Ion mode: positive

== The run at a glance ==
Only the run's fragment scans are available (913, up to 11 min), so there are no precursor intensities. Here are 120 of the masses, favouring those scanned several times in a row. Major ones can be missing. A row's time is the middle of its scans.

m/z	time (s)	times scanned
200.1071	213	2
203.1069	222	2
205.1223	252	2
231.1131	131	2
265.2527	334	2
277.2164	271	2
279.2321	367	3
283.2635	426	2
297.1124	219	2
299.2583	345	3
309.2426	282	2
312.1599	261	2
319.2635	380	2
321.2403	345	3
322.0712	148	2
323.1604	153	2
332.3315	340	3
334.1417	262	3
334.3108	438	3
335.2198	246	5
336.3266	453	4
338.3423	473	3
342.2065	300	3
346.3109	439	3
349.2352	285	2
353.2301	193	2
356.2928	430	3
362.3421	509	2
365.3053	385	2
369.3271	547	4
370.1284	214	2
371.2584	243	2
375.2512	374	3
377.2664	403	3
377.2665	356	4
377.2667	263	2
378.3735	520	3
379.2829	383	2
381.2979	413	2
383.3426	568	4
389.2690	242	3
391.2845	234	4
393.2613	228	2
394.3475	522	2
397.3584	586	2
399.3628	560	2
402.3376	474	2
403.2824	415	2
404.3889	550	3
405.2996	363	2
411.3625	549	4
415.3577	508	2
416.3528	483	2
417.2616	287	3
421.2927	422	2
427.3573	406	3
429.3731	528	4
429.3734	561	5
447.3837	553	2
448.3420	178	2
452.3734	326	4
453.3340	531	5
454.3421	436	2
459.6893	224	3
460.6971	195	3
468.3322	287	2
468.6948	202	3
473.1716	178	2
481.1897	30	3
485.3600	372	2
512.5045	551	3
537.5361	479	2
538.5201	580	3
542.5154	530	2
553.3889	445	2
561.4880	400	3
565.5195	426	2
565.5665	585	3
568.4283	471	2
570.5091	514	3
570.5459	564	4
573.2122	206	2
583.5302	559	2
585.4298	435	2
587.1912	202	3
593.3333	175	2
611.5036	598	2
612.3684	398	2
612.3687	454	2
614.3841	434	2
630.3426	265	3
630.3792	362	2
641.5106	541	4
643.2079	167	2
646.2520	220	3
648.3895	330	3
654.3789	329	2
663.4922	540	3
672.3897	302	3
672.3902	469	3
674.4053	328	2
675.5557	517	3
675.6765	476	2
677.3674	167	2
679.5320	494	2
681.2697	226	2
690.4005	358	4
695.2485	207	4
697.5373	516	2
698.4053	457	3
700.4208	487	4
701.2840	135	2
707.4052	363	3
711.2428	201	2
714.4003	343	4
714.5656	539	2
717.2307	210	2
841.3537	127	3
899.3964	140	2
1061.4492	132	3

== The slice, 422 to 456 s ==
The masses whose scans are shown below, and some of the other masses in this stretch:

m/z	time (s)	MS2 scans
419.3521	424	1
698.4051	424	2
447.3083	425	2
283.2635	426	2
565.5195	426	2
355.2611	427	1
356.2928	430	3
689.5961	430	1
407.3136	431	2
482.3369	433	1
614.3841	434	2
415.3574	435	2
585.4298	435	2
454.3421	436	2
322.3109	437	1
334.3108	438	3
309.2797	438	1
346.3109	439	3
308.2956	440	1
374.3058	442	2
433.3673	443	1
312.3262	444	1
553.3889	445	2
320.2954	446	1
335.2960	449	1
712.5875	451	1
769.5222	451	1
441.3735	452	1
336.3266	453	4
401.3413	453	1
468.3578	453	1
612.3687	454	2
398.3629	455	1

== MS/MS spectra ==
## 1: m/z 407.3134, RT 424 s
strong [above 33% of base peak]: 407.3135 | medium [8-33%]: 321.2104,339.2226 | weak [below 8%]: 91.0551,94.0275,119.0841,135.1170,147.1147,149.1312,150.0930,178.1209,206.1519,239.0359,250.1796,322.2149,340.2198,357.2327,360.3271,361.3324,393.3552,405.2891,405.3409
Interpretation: Tentative composition C23H44NaO4+. Another ion of the same compound would help confirm this.

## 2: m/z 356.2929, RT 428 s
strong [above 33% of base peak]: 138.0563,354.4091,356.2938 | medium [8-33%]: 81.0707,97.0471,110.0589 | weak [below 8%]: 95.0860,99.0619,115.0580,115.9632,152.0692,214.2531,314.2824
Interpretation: Tentative composition C22H39NNaO+. Another ion of the same compound would help confirm this.

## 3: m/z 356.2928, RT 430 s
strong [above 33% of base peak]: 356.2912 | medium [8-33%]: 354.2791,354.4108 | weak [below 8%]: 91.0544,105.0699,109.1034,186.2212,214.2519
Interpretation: The ion is C22H39NNaO+. Another ion of the same compound would help confirm this.

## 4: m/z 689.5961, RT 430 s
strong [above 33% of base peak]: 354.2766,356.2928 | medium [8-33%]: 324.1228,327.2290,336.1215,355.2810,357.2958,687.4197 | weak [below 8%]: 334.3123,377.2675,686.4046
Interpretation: The ion is C44H78N2NaO2+. Another ion of the same compound would help confirm this.
Assigned peaks: m/z 327.2290 C20H32NaO2+; m/z 354.2766 C22H37NNaO+; m/z 356.2928 C22H39NNaO+

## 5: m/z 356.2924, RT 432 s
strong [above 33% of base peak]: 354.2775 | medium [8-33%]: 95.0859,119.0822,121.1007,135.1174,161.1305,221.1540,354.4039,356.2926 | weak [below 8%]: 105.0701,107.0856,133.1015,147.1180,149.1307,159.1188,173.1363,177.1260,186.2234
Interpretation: The ion is C22H39NNaO+. Another ion of the same compound would help confirm this.

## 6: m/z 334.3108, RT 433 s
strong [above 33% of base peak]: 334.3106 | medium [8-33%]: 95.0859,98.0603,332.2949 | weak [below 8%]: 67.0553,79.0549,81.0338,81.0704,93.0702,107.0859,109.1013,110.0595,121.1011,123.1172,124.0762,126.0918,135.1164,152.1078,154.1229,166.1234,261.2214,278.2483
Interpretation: The ion is C22H40NO+.
Assigned peaks: m/z 67.0553 C5H7+; m/z 79.0549 C6H7+; m/z 81.0338 C5H5O+; m/z 81.0704 C6H9+; m/z 93.0702 C7H9+; m/z 95.0859 C7H11+; m/z 98.0603 C5H8NO+; m/z 107.0859 C8H11+; m/z 109.1013 C8H13+; m/z 110.0595 C6H8NO+; m/z 121.1011 C9H13+; m/z 123.1172 C9H15+; m/z 124.0762 C7H10NO+; m/z 126.0918 C7H12NO+; m/z 135.1164 C10H15+ (loss of C12H25NO); m/z 152.1078 C9H14NO+ (loss of C13H26); m/z 154.1229 C9H16NO+ (loss of C13H24); m/z 166.1234 C10H16NO+ (loss of C12H24); m/z 261.2214 C18H29O+ (loss of C4H11N); m/z 278.2483 C18H32NO+ (loss of C4H8); m/z 334.3106 precursor

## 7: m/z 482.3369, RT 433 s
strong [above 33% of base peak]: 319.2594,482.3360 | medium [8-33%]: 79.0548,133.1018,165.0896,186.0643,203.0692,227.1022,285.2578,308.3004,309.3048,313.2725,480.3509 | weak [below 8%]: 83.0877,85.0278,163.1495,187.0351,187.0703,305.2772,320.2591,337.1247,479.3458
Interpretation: Low-mass fragments fit 133.1018 C10H13+, 79.0548 C6H7+.

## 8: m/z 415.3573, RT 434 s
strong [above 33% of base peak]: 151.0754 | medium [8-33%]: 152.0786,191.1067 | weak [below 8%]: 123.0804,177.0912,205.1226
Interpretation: Tentative composition C28H47O2+. Class: Prenol lipids.
Assigned peaks: m/z 123.0804 C8H11O+; m/z 151.0754 C9H11O2+; m/z 177.0912 C11H13O2+; m/z 191.1067 C12H15O2+; m/z 205.1226 C13H17O2+

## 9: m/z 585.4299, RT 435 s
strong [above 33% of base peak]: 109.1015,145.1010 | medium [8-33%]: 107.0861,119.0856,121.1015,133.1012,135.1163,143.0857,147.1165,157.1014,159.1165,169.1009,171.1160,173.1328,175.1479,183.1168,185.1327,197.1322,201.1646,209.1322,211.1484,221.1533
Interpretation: Likely formula C40H56O3 ([M+H]+, ion C40H57O3+). Class: Prenol lipids.
Structure candidates for C40H56O3 [M+H]+, most likely first: Antheraxanthin, CC(C=CC=C(C)C=CC1=C(C)CC(O)CC1(C)C)=CC=CC=C(C)C=CC=C(C)C=CC12OC1(C)CC(O)CC2(C)C, p=0.24; capsanthin, CC(C=CC=C(C)C=CC(=O)C1(C)CC(O)CC1(C)C)=CC=CC=C(C)C=CC=C(C)C=CC1=C(C)CC(O)CC1(C)C, p=0.21; CC(=O)CCCC(C)(C)C(=O)C=CC(C)=CC=CC(C)=CC=CC=C(C)C=CC=C(C)C=CC12OC1(C)CCCC2(C)C, p=0.04; not listed, p=0.51
Assigned peaks: m/z 107.0861 C8H11+; m/z 109.1015 C8H13+; m/z 119.0856 C9H11+; m/z 121.1015 C9H13+; m/z 133.1012 C10H13+; m/z 135.1163 C10H15+; m/z 143.0857 C11H11+; m/z 145.1010 C11H13+; m/z 147.1165 C11H15+; m/z 157.1014 C12H13+; m/z 159.1165 C12H15+; m/z 169.1009 C13H13+; m/z 173.1328 C13H17+; m/z 175.1479 C13H19+; m/z 183.1168 C14H15+; m/z 185.1327 C14H17+; m/z 197.1322 C15H17+; m/z 201.1646 C15H21+; m/z 209.1322 C16H17+; m/z 211.1484 C16H19+; m/z 221.1533 C14H21O2+

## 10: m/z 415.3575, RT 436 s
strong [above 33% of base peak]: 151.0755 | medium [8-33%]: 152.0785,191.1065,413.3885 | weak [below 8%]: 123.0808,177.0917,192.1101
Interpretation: Likely formula C28H46O2 ([M+H]+, ion C28H47O2+). Class: Prenol lipids.
Structure candidates for C28H46O2 [M+H]+, most likely first: CC(C)=CCCC(C)CCCC(C)CCCC1(C)CCc2cc(O)c(C)c(C)c2O1, p=0.28; CC(C)=CCCC(C)CCCC(C)CCCC1(C)CCc2c(C)c(O)cc(C)c2O1, p=0.13; not listed, p=0.59
Assigned peaks: m/z 123.0808 C8H11O+; m/z 151.0755 C9H11O2+; m/z 177.0917 C11H13O2+; m/z 191.1065 C12H15O2+

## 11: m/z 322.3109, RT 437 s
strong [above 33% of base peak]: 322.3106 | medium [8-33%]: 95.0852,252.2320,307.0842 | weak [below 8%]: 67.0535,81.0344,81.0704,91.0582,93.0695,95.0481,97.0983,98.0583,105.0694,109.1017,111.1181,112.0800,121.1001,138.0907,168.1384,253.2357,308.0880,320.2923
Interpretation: Tentative composition C21H40NO+.

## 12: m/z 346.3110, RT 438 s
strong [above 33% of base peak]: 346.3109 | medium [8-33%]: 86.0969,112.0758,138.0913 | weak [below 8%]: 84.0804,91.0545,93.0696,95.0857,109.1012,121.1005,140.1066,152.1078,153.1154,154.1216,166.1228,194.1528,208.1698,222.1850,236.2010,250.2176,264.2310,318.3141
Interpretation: A weak lead: FA 18:3 amide of piperidine, C23H39NO, [M+H]+.
Assigned peaks: m/z 84.0804 C5H10N+; m/z 86.0969 C5H12N+; m/z 91.0545 C7H7+; m/z 93.0696 C7H9+; m/z 95.0857 C7H11+; m/z 109.1012 C8H13+; m/z 112.0758 C6H10NO+; m/z 121.1005 C9H13+; m/z 138.0913 C8H12NO+; m/z 140.1066 C8H14NO+; m/z 152.1078 C9H14NO+ (loss of C14H26); m/z 166.1228 C10H16NO+ (loss of C13H24); m/z 208.1698 C13H22NO+ (loss of C10H18); m/z 222.1850 C14H24NO+ (loss of C9H16); m/z 236.2010 C15H26NO+ (loss of C8H14); m/z 250.2176 C16H28NO+ (loss of C7H12); m/z 346.3109 precursor

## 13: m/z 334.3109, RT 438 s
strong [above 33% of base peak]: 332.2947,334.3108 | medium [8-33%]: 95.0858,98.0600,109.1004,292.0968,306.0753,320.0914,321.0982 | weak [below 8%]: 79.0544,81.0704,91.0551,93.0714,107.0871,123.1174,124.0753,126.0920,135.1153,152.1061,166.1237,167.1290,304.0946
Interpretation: The ion is C22H40NO+. This scan alone may not settle the call.

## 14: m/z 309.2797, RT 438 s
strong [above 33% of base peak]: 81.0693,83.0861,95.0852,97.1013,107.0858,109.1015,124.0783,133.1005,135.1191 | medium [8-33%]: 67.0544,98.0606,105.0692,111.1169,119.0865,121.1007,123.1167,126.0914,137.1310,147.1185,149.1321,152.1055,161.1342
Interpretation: The ion is C20H37O2+.
Assigned peaks: m/z 67.0544 C5H7+; m/z 81.0693 C6H9+; m/z 83.0861 C6H11+; m/z 95.0852 C7H11+; m/z 97.1013 C7H13+; m/z 105.0692 C8H9+; m/z 107.0858 C8H11+; m/z 109.1015 C8H13+; m/z 111.1169 C8H15+ (loss of C12H22O2); m/z 119.0865 C9H11+; m/z 121.1007 C9H13+ (loss of C11H24O2); m/z 123.1167 C9H15+ (loss of C11H22O2); m/z 133.1005 C10H13+; m/z 149.1321 C11H17+ (loss of C9H20O2)

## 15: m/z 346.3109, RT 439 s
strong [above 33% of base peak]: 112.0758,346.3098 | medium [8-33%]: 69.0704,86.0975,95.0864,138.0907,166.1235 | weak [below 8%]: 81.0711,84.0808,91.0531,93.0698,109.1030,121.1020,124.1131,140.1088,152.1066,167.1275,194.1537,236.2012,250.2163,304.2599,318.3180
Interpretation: Likely formula C23H39NO ([M+H]+, ion C23H40NO+). Class: Piperidines.
Assigned peaks: m/z 69.0704 C5H9+; m/z 84.0808 C5H10N+; m/z 86.0975 C5H12N+; m/z 93.0698 C7H9+; m/z 95.0864 C7H11+; m/z 112.0758 C6H10NO+; m/z 121.1020 C9H13+; m/z 124.1131 C8H14N+; m/z 138.0907 C8H12NO+; m/z 152.1066 C9H14NO+ (loss of C14H26); m/z 166.1235 C10H16NO+ (loss of C13H24); m/z 194.1537 C12H20NO+ (loss of C11H20); m/z 236.2012 C15H26NO+ (loss of C8H14); m/z 250.2163 C16H28NO+ (loss of C7H12); m/z 346.3098 precursor

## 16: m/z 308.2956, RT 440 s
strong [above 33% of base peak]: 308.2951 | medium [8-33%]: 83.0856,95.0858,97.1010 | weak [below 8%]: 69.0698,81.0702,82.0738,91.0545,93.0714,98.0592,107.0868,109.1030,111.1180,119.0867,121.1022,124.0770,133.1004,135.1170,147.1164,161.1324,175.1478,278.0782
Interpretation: Tentative composition C20H38NO+.
Assigned peaks: m/z 69.0698 C5H9+; m/z 81.0702 C6H9+; m/z 83.0856 C6H11+; m/z 91.0545 C7H7+; m/z 95.0858 C7H11+; m/z 97.1010 C7H13+; m/z 98.0592 C5H8NO+; m/z 111.1180 C8H15+ (loss of C12H23NO); m/z 121.1022 C9H13+ (loss of C11H25NO); m/z 133.1004 C10H13+; m/z 135.1170 C10H15+ (loss of C10H23NO); m/z 147.1164 C11H15+; m/z 161.1324 C12H17+; m/z 308.2951 precursor

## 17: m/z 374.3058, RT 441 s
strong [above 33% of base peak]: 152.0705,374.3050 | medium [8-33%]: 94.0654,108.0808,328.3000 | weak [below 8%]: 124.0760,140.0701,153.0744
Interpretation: The ion is C24H40NO2+.
Assigned peaks: m/z 94.0654 C6H8N+; m/z 108.0808 C7H10N+; m/z 124.0760 C7H10NO+; m/z 140.0701 C7H10NO2+; m/z 152.0705 C8H10NO2+; m/z 328.3000 C23H38N+ (loss of CH2O2); m/z 374.3050 precursor

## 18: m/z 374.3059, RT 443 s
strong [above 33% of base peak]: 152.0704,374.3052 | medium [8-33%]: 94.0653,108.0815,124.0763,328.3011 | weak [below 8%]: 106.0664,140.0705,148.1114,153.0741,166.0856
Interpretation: The ion is C24H40NO2+.
Assigned peaks: m/z 94.0653 C6H8N+; m/z 108.0815 C7H10N+; m/z 124.0763 C7H10NO+; m/z 140.0705 C7H10NO2+; m/z 148.1114 C10H14N+; m/z 152.0704 C8H10NO2+; m/z 166.0856 C9H12NO2+; m/z 328.3011 C23H38N+ (loss of CH2O2); m/z 374.3052 precursor

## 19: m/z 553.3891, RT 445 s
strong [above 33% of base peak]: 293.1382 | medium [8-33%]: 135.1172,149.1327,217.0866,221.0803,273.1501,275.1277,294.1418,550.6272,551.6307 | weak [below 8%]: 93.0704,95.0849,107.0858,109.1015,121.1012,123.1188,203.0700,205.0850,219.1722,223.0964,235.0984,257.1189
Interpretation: Tentatively CC(C)=CCCC1(C)C(CC=C(C)C)CC2(CC=C(C)C)C(=O)C1(C(=O)C(C)C)C(=O)C1=C2OC(C(C)(C)O)C1 or a related isomer (C35H52O5, [M+H]+). Class: Prenol lipids.
Assigned peaks: m/z 93.0704 C7H9+; m/z 95.0849 C7H11+; m/z 107.0858 C8H11+; m/z 109.1015 C8H13+; m/z 121.1012 C9H13+; m/z 135.1172 C10H15+; m/z 149.1327 C11H17+; m/z 203.0700 C12H11O3+; m/z 217.0866 C13H13O3+; m/z 221.0803 C12H13O4+; m/z 223.0964 C12H15O4+; m/z 275.1277 C16H19O4+; m/z 293.1382 C16H21O5+

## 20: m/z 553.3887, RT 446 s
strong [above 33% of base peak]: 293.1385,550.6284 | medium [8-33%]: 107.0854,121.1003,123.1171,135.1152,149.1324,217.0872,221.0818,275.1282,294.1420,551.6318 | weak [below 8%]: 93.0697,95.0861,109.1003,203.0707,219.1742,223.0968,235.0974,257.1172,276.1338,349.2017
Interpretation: Tentatively CC(C)=CCCC1(C)C(CC=C(C)C)CC2(CC=C(C)C)C(=O)C1(C(=O)C(C)C)C(=O)C1=C2OC(C(C)(C)O)C1 or a related isomer (C35H52O5, [M+H]+). Class: Prenol lipids.
Assigned peaks: m/z 93.0697 C7H9+; m/z 95.0861 C7H11+; m/z 107.0854 C8H11+; m/z 123.1171 C9H15+; m/z 149.1324 C11H17+; m/z 203.0707 C12H11O3+; m/z 217.0872 C13H13O3+; m/z 219.1742 C15H23O+; m/z 221.0818 C12H13O4+; m/z 223.0968 C12H15O4+; m/z 235.0974 C13H15O4+; m/z 257.1172 C16H17O3+; m/z 275.1282 C16H19O4+; m/z 293.1385 C16H21O5+; m/z 349.2017 C20H29O5+

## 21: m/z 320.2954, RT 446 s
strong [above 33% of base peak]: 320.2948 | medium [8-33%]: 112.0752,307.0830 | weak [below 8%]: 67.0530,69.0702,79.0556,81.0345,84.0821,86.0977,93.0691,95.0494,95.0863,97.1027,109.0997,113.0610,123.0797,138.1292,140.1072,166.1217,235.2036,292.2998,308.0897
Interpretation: Tentative composition C21H38NO+.

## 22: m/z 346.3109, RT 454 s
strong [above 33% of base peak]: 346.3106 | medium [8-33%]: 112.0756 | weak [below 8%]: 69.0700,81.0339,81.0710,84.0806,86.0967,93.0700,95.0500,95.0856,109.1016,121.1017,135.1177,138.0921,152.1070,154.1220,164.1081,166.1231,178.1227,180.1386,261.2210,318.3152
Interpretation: Likely formula C23H39NO ([M+H]+, ion C23H40NO+). Class: Piperidines.
Assigned peaks: m/z 69.0700 C5H9+; m/z 81.0339 C5H5O+; m/z 81.0710 C6H9+; m/z 84.0806 C5H10N+; m/z 86.0967 C5H12N+; m/z 93.0700 C7H9+; m/z 95.0500 C6H7O+; m/z 95.0856 C7H11+; m/z 109.1016 C8H13+; m/z 112.0756 C6H10NO+; m/z 121.1017 C9H13+; m/z 135.1177 C10H15+; m/z 138.0921 C8H12NO+; m/z 152.1070 C9H14NO+ (loss of C14H26); m/z 154.1220 C9H16NO+ (loss of C14H24); m/z 164.1081 C10H14NO+ (loss of C13H26); m/z 166.1231 C10H16NO+ (loss of C13H24); m/z 178.1227 C11H16NO+ (loss of C12H24); m/z 180.1386 C11H18NO+ (loss of C12H22); m/z 261.2210 C18H29O+ (loss of C5H11N); m/z 318.3152 C22H40N+ (loss of CO); m/z 346.3106 precursor

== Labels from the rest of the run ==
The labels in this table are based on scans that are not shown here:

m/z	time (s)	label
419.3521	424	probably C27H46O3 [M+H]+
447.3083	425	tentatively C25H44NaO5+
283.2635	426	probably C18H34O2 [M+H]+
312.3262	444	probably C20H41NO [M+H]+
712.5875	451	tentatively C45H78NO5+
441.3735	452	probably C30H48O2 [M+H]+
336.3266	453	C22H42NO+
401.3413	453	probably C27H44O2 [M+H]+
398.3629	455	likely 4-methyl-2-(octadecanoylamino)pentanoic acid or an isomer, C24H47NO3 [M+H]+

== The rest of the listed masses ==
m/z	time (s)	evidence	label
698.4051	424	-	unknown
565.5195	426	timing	probably [2M+H]+ of the molecule that gives 283.2635 (C18H34O2)
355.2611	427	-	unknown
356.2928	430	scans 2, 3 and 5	tentatively C22H39NNaO+
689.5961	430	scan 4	probably C44H78N2NaO2+
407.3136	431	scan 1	tentatively C23H44NaO4+
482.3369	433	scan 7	unknown
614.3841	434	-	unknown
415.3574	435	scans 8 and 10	probably C28H46O2 [M+H]+
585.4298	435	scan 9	probably C40H56O3 [M+H]+
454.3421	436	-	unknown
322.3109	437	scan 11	tentatively C21H40NO+
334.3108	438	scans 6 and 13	C22H40NO+
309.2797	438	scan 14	C20H37O2+
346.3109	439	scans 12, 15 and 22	tentatively FA 18:3 amide of piperidine, C23H39NO [M+H]+
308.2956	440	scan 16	tentatively C20H38NO+
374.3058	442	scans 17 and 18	C24H40NO2+
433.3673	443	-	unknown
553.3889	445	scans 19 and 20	tentatively CC(C)=CCCC1(C)C(CC=C(C)C)CC2(CC=C(C)C)C(=O)C1(C(=O)C(C)C)C(=O)C1=C2OC(C(C)(C)O)C1 or an isomer, C35H52O5 [M+H]+
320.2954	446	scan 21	tentatively C21H38NO+
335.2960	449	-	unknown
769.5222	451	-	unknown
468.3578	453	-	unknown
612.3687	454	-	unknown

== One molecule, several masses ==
- At 426 s, 2 masses probably come from one molecule, C18H34O2: 283.2635 [M+H]+ and 565.5195 [2M+H]+.